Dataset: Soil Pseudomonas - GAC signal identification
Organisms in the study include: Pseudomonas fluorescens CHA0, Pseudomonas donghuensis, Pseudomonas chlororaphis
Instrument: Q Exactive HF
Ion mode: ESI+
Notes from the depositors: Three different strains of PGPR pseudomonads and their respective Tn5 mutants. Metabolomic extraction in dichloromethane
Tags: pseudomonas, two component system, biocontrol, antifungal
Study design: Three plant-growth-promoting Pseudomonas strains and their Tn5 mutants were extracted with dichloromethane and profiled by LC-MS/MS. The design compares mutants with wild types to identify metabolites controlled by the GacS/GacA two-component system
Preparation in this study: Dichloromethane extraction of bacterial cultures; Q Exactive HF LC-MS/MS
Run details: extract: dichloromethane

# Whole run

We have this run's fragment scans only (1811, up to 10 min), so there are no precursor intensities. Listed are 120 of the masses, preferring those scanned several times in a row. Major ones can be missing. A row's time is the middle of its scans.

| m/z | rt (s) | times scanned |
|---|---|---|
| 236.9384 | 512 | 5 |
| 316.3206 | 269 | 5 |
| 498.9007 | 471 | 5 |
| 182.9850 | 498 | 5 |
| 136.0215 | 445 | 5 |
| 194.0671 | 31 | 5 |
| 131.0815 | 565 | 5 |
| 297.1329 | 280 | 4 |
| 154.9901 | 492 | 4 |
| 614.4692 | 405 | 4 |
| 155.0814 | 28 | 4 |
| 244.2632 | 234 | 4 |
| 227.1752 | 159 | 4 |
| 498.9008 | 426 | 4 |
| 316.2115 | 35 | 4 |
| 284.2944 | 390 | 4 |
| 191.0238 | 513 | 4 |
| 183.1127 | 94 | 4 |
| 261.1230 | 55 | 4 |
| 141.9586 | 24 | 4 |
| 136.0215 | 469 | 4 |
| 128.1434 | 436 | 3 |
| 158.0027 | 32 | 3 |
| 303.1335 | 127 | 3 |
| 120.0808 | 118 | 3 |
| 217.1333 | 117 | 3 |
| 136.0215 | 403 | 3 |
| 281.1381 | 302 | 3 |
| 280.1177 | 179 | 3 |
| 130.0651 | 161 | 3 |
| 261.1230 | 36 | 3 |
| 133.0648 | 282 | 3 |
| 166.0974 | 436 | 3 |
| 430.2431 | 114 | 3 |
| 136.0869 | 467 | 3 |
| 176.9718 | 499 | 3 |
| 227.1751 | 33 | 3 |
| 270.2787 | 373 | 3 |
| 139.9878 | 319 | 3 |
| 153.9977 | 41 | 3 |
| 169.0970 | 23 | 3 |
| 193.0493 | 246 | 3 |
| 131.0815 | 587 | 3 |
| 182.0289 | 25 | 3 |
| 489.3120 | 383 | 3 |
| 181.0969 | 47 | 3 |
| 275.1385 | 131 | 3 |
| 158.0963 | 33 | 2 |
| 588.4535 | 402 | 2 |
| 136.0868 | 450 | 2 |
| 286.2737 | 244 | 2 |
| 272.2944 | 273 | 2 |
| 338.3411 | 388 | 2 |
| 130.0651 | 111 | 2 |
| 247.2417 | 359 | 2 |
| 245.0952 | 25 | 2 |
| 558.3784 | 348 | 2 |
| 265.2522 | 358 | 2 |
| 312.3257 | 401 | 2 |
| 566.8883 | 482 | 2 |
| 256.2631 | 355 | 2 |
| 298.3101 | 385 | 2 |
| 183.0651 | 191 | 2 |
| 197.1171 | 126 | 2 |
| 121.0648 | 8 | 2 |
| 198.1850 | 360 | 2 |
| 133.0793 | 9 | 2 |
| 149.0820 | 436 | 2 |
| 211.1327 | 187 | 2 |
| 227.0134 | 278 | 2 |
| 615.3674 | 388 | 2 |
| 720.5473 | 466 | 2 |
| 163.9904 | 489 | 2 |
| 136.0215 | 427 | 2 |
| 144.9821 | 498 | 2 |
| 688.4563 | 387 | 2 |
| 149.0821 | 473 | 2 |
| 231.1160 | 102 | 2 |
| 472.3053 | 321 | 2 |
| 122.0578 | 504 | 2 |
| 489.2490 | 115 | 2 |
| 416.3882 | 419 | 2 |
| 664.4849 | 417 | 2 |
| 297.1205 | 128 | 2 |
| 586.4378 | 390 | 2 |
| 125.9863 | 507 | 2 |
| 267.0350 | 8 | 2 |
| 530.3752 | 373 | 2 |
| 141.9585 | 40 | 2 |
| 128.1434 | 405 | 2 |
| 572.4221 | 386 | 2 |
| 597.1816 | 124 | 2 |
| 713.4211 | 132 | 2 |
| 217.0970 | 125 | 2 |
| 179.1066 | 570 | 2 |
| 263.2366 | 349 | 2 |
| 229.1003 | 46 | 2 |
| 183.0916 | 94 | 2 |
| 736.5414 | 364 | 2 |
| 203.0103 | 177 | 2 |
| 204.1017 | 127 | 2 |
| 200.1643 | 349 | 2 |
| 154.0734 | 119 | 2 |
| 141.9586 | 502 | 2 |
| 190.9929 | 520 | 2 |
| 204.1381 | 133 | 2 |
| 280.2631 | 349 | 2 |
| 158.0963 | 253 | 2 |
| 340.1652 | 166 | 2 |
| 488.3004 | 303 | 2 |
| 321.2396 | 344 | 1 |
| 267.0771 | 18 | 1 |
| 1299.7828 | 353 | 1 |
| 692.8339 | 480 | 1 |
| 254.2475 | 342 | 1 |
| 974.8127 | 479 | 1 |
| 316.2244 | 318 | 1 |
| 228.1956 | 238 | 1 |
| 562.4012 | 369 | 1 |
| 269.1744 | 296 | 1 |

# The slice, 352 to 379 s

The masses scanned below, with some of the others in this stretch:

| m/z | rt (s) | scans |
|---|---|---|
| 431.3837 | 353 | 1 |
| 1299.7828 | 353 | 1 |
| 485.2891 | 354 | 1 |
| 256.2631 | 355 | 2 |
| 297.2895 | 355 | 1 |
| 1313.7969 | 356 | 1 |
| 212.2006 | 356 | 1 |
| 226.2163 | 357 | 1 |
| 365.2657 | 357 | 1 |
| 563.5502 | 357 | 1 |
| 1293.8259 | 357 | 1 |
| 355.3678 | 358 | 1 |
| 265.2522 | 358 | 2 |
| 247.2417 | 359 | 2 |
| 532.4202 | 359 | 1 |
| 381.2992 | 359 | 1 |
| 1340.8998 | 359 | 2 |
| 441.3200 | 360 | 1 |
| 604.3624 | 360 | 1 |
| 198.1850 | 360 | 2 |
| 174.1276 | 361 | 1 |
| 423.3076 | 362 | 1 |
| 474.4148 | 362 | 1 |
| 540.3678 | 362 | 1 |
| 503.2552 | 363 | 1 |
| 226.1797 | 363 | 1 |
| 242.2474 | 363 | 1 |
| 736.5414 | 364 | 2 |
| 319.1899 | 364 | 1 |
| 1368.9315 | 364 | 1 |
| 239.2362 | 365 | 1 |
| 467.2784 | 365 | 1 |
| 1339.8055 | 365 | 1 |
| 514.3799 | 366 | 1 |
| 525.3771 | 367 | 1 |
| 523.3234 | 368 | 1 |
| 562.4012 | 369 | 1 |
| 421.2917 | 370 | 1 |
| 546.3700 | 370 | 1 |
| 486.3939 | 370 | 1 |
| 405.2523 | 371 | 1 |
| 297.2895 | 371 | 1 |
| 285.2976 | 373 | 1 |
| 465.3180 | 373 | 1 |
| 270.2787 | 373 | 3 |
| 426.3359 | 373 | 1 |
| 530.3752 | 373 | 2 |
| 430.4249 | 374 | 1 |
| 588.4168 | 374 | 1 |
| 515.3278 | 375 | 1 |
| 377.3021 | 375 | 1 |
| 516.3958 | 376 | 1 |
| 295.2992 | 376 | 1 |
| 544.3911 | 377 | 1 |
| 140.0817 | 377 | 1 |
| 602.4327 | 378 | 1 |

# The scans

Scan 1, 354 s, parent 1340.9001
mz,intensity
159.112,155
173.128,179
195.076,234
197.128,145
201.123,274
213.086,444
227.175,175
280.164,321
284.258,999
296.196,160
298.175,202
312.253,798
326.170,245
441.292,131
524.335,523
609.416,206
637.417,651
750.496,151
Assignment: By mass alone: 173.128 C8H17N2O2+. No confident formula. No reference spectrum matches.

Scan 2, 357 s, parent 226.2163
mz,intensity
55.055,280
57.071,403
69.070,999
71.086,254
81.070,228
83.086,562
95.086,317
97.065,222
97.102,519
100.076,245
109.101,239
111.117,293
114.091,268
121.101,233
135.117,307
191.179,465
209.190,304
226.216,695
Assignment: The ion is C14H28NO+.
Peak formulas, by exact mass:
55.055 C4H7+
57.071 C4H9+
69.070 C5H9+
71.086 C5H11+
81.070 C6H9+
83.086 C6H11+
95.086 C7H11+
97.065 C6H9O+
97.102 C7H13+
100.076 C5H10NO+
109.101 C8H13+
111.117 C8H15+
114.091 C6H12NO+
121.101 C9H13+
191.179 C14H23+
209.190 C14H25O+
226.216 C14H28NO+ (precursor)

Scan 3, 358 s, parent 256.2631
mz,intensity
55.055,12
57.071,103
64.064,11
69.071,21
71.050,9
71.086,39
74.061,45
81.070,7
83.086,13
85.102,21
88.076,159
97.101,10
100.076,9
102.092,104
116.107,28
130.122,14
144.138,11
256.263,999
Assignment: Likely Palmitamide, CCCCCCCCCCCCCCCC(N)=O or a close isomer (C16H33NO, [M+H]+).
Peak formulas, by exact mass:
55.055 C4H7+
57.071 C4H9+
69.071 C5H9+
71.050 C4H7O+
71.086 C5H11+
74.061 C3H8NO+
81.070 C6H9+
83.086 C6H11+
85.102 C6H13+
88.076 C4H10NO+
97.101 C7H13+
100.076 C5H10NO+
102.092 C5H12NO+
116.107 C6H14NO+
130.122 C7H16NO+
144.138 C8H18NO+
256.263 C16H34NO+ (precursor)

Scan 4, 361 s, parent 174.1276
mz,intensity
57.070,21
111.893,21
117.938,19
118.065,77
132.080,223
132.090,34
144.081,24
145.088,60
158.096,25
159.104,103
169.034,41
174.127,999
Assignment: Likely 2,2,4-Trimethyl-1,2-dihydroquinoline, CC1=CC(C)(C)Nc2ccccc21 or a close isomer (C12H15N, [M+H]+). Likely class: Quinolines and derivatives.
Peak formulas, by exact mass:
57.070 C4H9+
118.065 C8H8N+
132.080 C9H10N+
144.081 C10H10N+
145.088 C10H11N+•
158.096 C11H12N+
159.104 C11H13N+•
174.127 C12H16N+ (precursor)
Possible structures for C12H15N [M+H]+ (probability):
2,2,4-Trimethyl-1,2-dihydroquinoline, CC1=CC(C)(C)Nc2ccccc21 (0.42)
none of these (0.58)

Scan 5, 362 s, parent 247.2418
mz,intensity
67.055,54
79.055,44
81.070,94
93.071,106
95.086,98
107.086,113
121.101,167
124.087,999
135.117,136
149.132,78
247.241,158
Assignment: The ion is C18H31+. Much of the strong signal is not assigned to this ion.

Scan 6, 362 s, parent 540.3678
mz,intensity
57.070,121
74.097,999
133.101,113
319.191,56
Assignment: Candidate ion formulas, none certain: C33H50NO5+, score 0.88. Assuming C33H50NO5+: fragments: 319.191 C19H27O4+, 133.101 C10H13+, 74.097 C4H12N+, 57.070 C4H9+. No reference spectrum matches.

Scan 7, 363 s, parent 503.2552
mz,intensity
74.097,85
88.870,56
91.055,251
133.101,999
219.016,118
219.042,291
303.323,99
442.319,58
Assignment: By mass alone: 133.101 C10H13+, 91.055 C7H7+, 74.097 C4H12N+. No confident formula. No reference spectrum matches.

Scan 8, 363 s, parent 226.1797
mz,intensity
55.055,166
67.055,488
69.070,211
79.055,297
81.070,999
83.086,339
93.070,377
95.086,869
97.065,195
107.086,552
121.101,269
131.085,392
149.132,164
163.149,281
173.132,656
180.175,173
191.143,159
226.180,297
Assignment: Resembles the [M+H-H2O]+ spectrum of Brassylic acid (O=C(O)CCCCCCCCCCCC(=O)O, m/z 227.1642); the precursor differs by +HN -O. Ion formula C13H24NO2+. Likely change: O replaced by NH (such as acid to amide). The scaffold is a hypothesis.
Peak formulas, by exact mass:
79.055 C6H7+
81.070 C6H9+
83.086 C6H11+
93.070 C7H9+
95.086 C7H11+
97.065 C6H9O+
107.086 C8H11+
121.101 C9H13+
131.085 C10H11+
149.132 C11H17+
163.149 C12H19+
173.132 C13H17+
180.175 C12H22N+
191.143 C13H19O+
226.180 C13H24NO2+ (precursor)

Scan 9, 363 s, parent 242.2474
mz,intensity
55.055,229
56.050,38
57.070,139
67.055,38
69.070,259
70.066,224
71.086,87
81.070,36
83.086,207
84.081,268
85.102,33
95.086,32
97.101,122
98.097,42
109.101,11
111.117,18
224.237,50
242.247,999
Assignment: Ion C15H32NO+, likely [M+H]+ of C15H31NO; structure open.
Peak formulas, by exact mass:
55.055 C4H7+
56.050 C3H6N+
57.070 C4H9+
67.055 C5H7+
69.070 C5H9+
70.066 C4H8N+
71.086 C5H11+
81.070 C6H9+
83.086 C6H11+
84.081 C5H10N+
85.102 C6H13+
95.086 C7H11+
97.101 C7H13+
98.097 C6H12N+
109.101 C8H13+
111.117 C8H15+
224.237 C15H30N+
242.247 C15H32NO+ (precursor)

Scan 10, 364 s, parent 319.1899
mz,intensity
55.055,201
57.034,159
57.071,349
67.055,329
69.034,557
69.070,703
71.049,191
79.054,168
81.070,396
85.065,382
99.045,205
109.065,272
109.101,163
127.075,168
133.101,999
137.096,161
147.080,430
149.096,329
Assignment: Ion C19H27O4+, likely [M+H]+ of C19H26O4; structure open.
Peak formulas, by exact mass:
55.055 C4H7+
57.034 C3H5O+
57.071 C4H9+
67.055 C5H7+
69.034 C4H5O+
69.070 C5H9+
71.049 C4H7O+
79.054 C6H7+
81.070 C6H9+
85.065 C5H9O+
99.045 C5H7O2+
109.065 C7H9O+
109.101 C8H13+
127.075 C7H11O2+
133.101 C10H13+
137.096 C9H13O+
147.080 C10H11O+
149.096 C10H13O+

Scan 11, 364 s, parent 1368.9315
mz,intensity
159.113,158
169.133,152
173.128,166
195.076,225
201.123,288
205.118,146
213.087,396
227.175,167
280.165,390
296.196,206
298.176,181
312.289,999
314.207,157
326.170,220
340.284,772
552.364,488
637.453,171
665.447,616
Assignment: By mass alone: 173.128 C8H17N2O2+, 169.133 C9H17N2O+, 159.113 C7H15N2O2+. No confident formula. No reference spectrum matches.

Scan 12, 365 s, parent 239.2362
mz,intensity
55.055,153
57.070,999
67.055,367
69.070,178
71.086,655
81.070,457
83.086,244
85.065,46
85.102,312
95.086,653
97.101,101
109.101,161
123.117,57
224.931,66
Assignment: The ion is C16H31O+. Likely class: Fatty Acyls.
Peak formulas, by exact mass:
55.055 C4H7+
57.070 C4H9+
67.055 C5H7+
69.070 C5H9+
71.086 C5H11+
81.070 C6H9+
83.086 C6H11+
85.065 C5H9O+
85.102 C6H13+
95.086 C7H11+
97.101 C7H13+
109.101 C8H13+
123.117 C9H15+

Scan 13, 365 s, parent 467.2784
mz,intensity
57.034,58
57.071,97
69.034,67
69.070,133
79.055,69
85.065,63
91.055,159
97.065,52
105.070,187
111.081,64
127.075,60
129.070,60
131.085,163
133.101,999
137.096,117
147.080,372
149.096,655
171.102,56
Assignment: The ion is C29H39O5+.
Peak formulas, by exact mass:
57.034 C3H5O+
57.071 C4H9+
69.034 C4H5O+
69.070 C5H9+
79.055 C6H7+
85.065 C5H9O+
91.055 C7H7+
97.065 C6H9O+
105.070 C8H9+
111.081 C7H11O+
127.075 C7H11O2+
129.070 C10H9+
131.085 C10H11+
133.101 C10H13+
137.096 C9H13O+
147.080 C10H11O+
149.096 C10H13O+
171.102 C9H15O3+

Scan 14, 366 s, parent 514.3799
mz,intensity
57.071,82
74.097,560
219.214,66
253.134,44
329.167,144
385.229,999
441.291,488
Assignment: By mass alone: 74.097 C4H12N+. Candidate ion formulas, none certain: C32H53NO2P+, score 0.11. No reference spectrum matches.

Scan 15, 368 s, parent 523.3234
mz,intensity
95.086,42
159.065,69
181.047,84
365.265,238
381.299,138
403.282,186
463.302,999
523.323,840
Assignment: Ion C27H48NaO8+, likely [M+Na]+ of C27H48O8; structure open.
Peak formulas, by exact mass:
95.086 C7H11+
159.065 C7H11O4+
181.047 C7H10NaO4+
365.265 C20H38NaO4+
381.299 C21H42NaO4+
403.282 C23H40NaO4+
463.302 C25H44NaO6+
523.323 C27H48NaO8+ (precursor)

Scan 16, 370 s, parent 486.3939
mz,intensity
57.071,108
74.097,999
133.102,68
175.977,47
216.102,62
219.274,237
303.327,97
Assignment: Tentative composition C31H52NO3+.
Peak formulas, by exact mass:
57.071 C4H9+
74.097 C4H12N+
133.102 C10H13+
216.102 C13H14NO2+

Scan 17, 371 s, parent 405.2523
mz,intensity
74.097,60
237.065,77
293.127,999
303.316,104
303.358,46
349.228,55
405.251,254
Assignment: Candidate ion formulas, none certain: C18H37N4O4S+, score 0.11. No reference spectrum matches.

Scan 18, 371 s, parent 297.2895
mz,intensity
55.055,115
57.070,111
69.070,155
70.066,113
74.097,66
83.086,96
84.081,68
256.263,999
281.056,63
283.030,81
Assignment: Tentative composition C18H37N2O+. A better scan would help confirm this.
Peak formulas, by exact mass:
55.055 C4H7+
57.070 C4H9+
69.070 C5H9+
70.066 C4H8N+
74.097 C4H12N+
83.086 C6H11+
84.081 C5H10N+
256.263 C16H34NO+

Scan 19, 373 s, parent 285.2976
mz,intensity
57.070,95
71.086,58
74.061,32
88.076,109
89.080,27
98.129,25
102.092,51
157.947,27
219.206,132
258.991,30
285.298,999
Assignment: Ion C18H38NO+, likely [M+H]+ of C18H37NO; structure open. What was isolated is the M+1 isotope of that ion.

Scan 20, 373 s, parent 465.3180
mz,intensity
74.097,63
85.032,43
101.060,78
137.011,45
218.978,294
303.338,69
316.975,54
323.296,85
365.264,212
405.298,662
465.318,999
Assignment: Losses from the precursor: C2H4O2 to 405.298. By mass alone: 101.060 C5H9O2+, 74.097 C4H12N+. No confident formula. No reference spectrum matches.

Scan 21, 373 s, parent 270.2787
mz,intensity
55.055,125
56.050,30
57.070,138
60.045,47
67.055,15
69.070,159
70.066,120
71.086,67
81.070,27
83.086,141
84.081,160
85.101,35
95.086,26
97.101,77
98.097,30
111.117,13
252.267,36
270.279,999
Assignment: The ion is C17H36NO+.
Peak formulas, by exact mass:
55.055 C4H7+
56.050 C3H6N+
57.070 C4H9+
60.045 C2H6NO+
67.055 C5H7+
69.070 C5H9+
70.066 C4H8N+
71.086 C5H11+
81.070 C6H9+
83.086 C6H11+
84.081 C5H10N+
85.101 C6H13+
95.086 C7H11+
97.101 C7H13+
98.097 C6H12N+
111.117 C8H15+
270.279 C17H36NO+ (precursor)

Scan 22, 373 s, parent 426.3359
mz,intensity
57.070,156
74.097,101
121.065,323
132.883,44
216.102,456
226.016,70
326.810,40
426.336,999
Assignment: The ion is C28H44NO2+. A better scan would help confirm this.
Peak formulas, by exact mass:
57.070 C4H9+
74.097 C4H12N+
121.065 C8H9O+
216.102 C13H14NO2+
426.336 C28H44NO2+ (precursor)

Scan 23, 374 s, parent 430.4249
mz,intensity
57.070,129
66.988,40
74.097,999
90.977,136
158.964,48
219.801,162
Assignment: Candidate ion formulas, none certain: C26H56NO3+, score 0.71. The first would be C26H55NO3 as [M+H]+. Assuming C26H56NO3+: fragment formulas: 74.097 C4H12N+, 57.070 C4H9+. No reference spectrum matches.

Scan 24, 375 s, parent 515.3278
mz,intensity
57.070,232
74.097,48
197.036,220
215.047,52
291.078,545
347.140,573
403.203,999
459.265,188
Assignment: Ion C31H48O4P+, likely [M+H]+ of C31H47O4P; structure open.
Peak formulas, by exact mass:
57.070 C4H9+
197.036 C9H10O3P+
215.047 C9H12O4P+
291.078 C15H16O4P+
347.140 C19H24O4P+
403.203 C23H32O4P+
459.265 C27H40O4P+

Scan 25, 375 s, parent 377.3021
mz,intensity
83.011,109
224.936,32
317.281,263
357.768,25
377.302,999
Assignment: Tentative composition C22H42NaO3+.
Peak formulas, by exact mass:
83.011 C2H4NaO2+
317.281 C20H38NaO+
377.302 C22H42NaO3+ (precursor)

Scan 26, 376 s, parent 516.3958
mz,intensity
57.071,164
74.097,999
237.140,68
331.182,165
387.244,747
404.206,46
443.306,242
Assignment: By mass alone: 74.097 C4H12N+. Candidate ion formulas, none certain: C32H55NO2P+, score 0.19. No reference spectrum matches.

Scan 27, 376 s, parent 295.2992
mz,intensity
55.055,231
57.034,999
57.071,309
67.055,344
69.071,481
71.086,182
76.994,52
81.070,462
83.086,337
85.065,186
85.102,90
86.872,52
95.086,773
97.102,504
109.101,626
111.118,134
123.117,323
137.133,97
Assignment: The ion is C20H39O+.
Peak formulas, by exact mass:
55.055 C4H7+
57.034 C3H5O+
57.071 C4H9+
67.055 C5H7+
69.071 C5H9+
71.086 C5H11+
81.070 C6H9+
83.086 C6H11+
85.065 C5H9O+
85.102 C6H13+
95.086 C7H11+
97.102 C7H13+
109.101 C8H13+
111.118 C8H15+
123.117 C9H15+
137.133 C10H17+
Possible structures for C20H38O [M+H]+ (probability):
icos-11-en-3-one, CCCCCCCCC=CCCCCCCCC(=O)CC (0.08)
none of these (0.92)

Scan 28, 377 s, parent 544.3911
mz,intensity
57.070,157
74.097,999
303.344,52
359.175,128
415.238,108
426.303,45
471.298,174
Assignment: By mass alone: 74.097 C4H12N+, 57.070 C4H9+. No confident formula. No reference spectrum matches.

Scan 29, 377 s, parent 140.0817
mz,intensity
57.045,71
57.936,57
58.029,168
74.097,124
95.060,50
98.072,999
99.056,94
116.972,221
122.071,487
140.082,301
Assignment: Ion C6H10N3O+, likely [M+H]+ of C6H9N3O; structure open.
Peak formulas, by exact mass:
57.045 C2H5N2+
58.029 C2H4NO+
95.060 C5H7N2+
98.072 C4H8N3+
99.056 C4H7N2O+
122.071 C6H8N3+
140.082 C6H10N3O+ (precursor)

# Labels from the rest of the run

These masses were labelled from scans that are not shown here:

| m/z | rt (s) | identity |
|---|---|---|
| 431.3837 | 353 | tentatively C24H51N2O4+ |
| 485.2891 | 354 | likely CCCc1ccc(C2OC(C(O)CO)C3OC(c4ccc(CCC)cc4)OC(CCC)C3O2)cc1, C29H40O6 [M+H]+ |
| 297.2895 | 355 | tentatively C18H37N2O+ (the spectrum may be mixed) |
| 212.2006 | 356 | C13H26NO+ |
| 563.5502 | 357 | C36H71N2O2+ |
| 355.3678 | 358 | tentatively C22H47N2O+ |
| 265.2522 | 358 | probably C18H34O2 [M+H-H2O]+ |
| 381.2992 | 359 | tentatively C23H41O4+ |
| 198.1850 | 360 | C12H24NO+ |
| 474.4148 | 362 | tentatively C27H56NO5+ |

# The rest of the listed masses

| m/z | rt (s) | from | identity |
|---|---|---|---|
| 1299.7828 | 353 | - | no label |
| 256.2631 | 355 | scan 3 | likely Palmitamide or an isomer, C16H33NO [M+H]+, usually a lab contaminant |
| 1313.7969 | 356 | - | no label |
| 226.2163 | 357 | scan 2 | C14H28NO+ |
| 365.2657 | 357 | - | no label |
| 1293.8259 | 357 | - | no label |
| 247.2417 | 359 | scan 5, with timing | probably [M+H-2H2O]+ of the molecule that gives 265.2522 (C18H34O2) |
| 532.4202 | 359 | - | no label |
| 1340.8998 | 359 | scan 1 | no label |
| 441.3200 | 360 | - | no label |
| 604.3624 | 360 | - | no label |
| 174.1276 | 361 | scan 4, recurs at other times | likely 2,2,4-Trimethyl-1,2-dihydroquinoline or an isomer, C12H15N [M+H]+, usually a lab contaminant (perhaps background, or a peak's tail) |
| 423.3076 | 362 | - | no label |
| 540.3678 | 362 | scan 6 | no label |
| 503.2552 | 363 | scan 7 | no label |
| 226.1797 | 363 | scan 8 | C13H24NO2+ |
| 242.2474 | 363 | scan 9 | probably C15H31NO [M+H]+ |
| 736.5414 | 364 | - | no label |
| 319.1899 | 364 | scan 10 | probably C19H26O4 [M+H]+ |
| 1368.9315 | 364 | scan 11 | no label |
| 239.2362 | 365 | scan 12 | C16H31O+ |
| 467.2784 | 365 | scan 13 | C29H39O5+ |
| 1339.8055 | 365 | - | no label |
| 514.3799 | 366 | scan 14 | no label |
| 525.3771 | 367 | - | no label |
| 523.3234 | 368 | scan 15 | probably C27H48O8 [M+Na]+ |
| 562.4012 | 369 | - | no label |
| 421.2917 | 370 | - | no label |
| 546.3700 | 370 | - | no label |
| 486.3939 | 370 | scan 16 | tentatively C31H52NO3+ |
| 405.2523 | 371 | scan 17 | no label |
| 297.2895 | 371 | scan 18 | tentatively C18H37N2O+ |
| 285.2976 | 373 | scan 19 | perhaps an isotope peak of C18H38NO+ |
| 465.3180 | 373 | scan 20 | no label |
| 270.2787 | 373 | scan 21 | C17H36NO+ |
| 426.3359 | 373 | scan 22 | probably C28H44NO2+ |
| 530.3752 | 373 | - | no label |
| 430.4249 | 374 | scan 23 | no label |
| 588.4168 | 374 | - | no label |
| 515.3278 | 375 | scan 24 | probably C31H47O4P [M+H]+ |
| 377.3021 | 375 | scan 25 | tentatively C22H42NaO3+ |
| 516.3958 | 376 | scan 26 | no label |
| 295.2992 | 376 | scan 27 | C20H39O+ |
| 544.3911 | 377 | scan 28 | no label |
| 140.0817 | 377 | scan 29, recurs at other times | probably C6H9N3O [M+H]+ (perhaps background, or a peak's tail) |
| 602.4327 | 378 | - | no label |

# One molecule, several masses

- At 358 s, 2 masses probably come from one molecule, C18H34O2: 265.2522 [M+H-H2O]+ and 247.2417 [M+H-2H2O]+.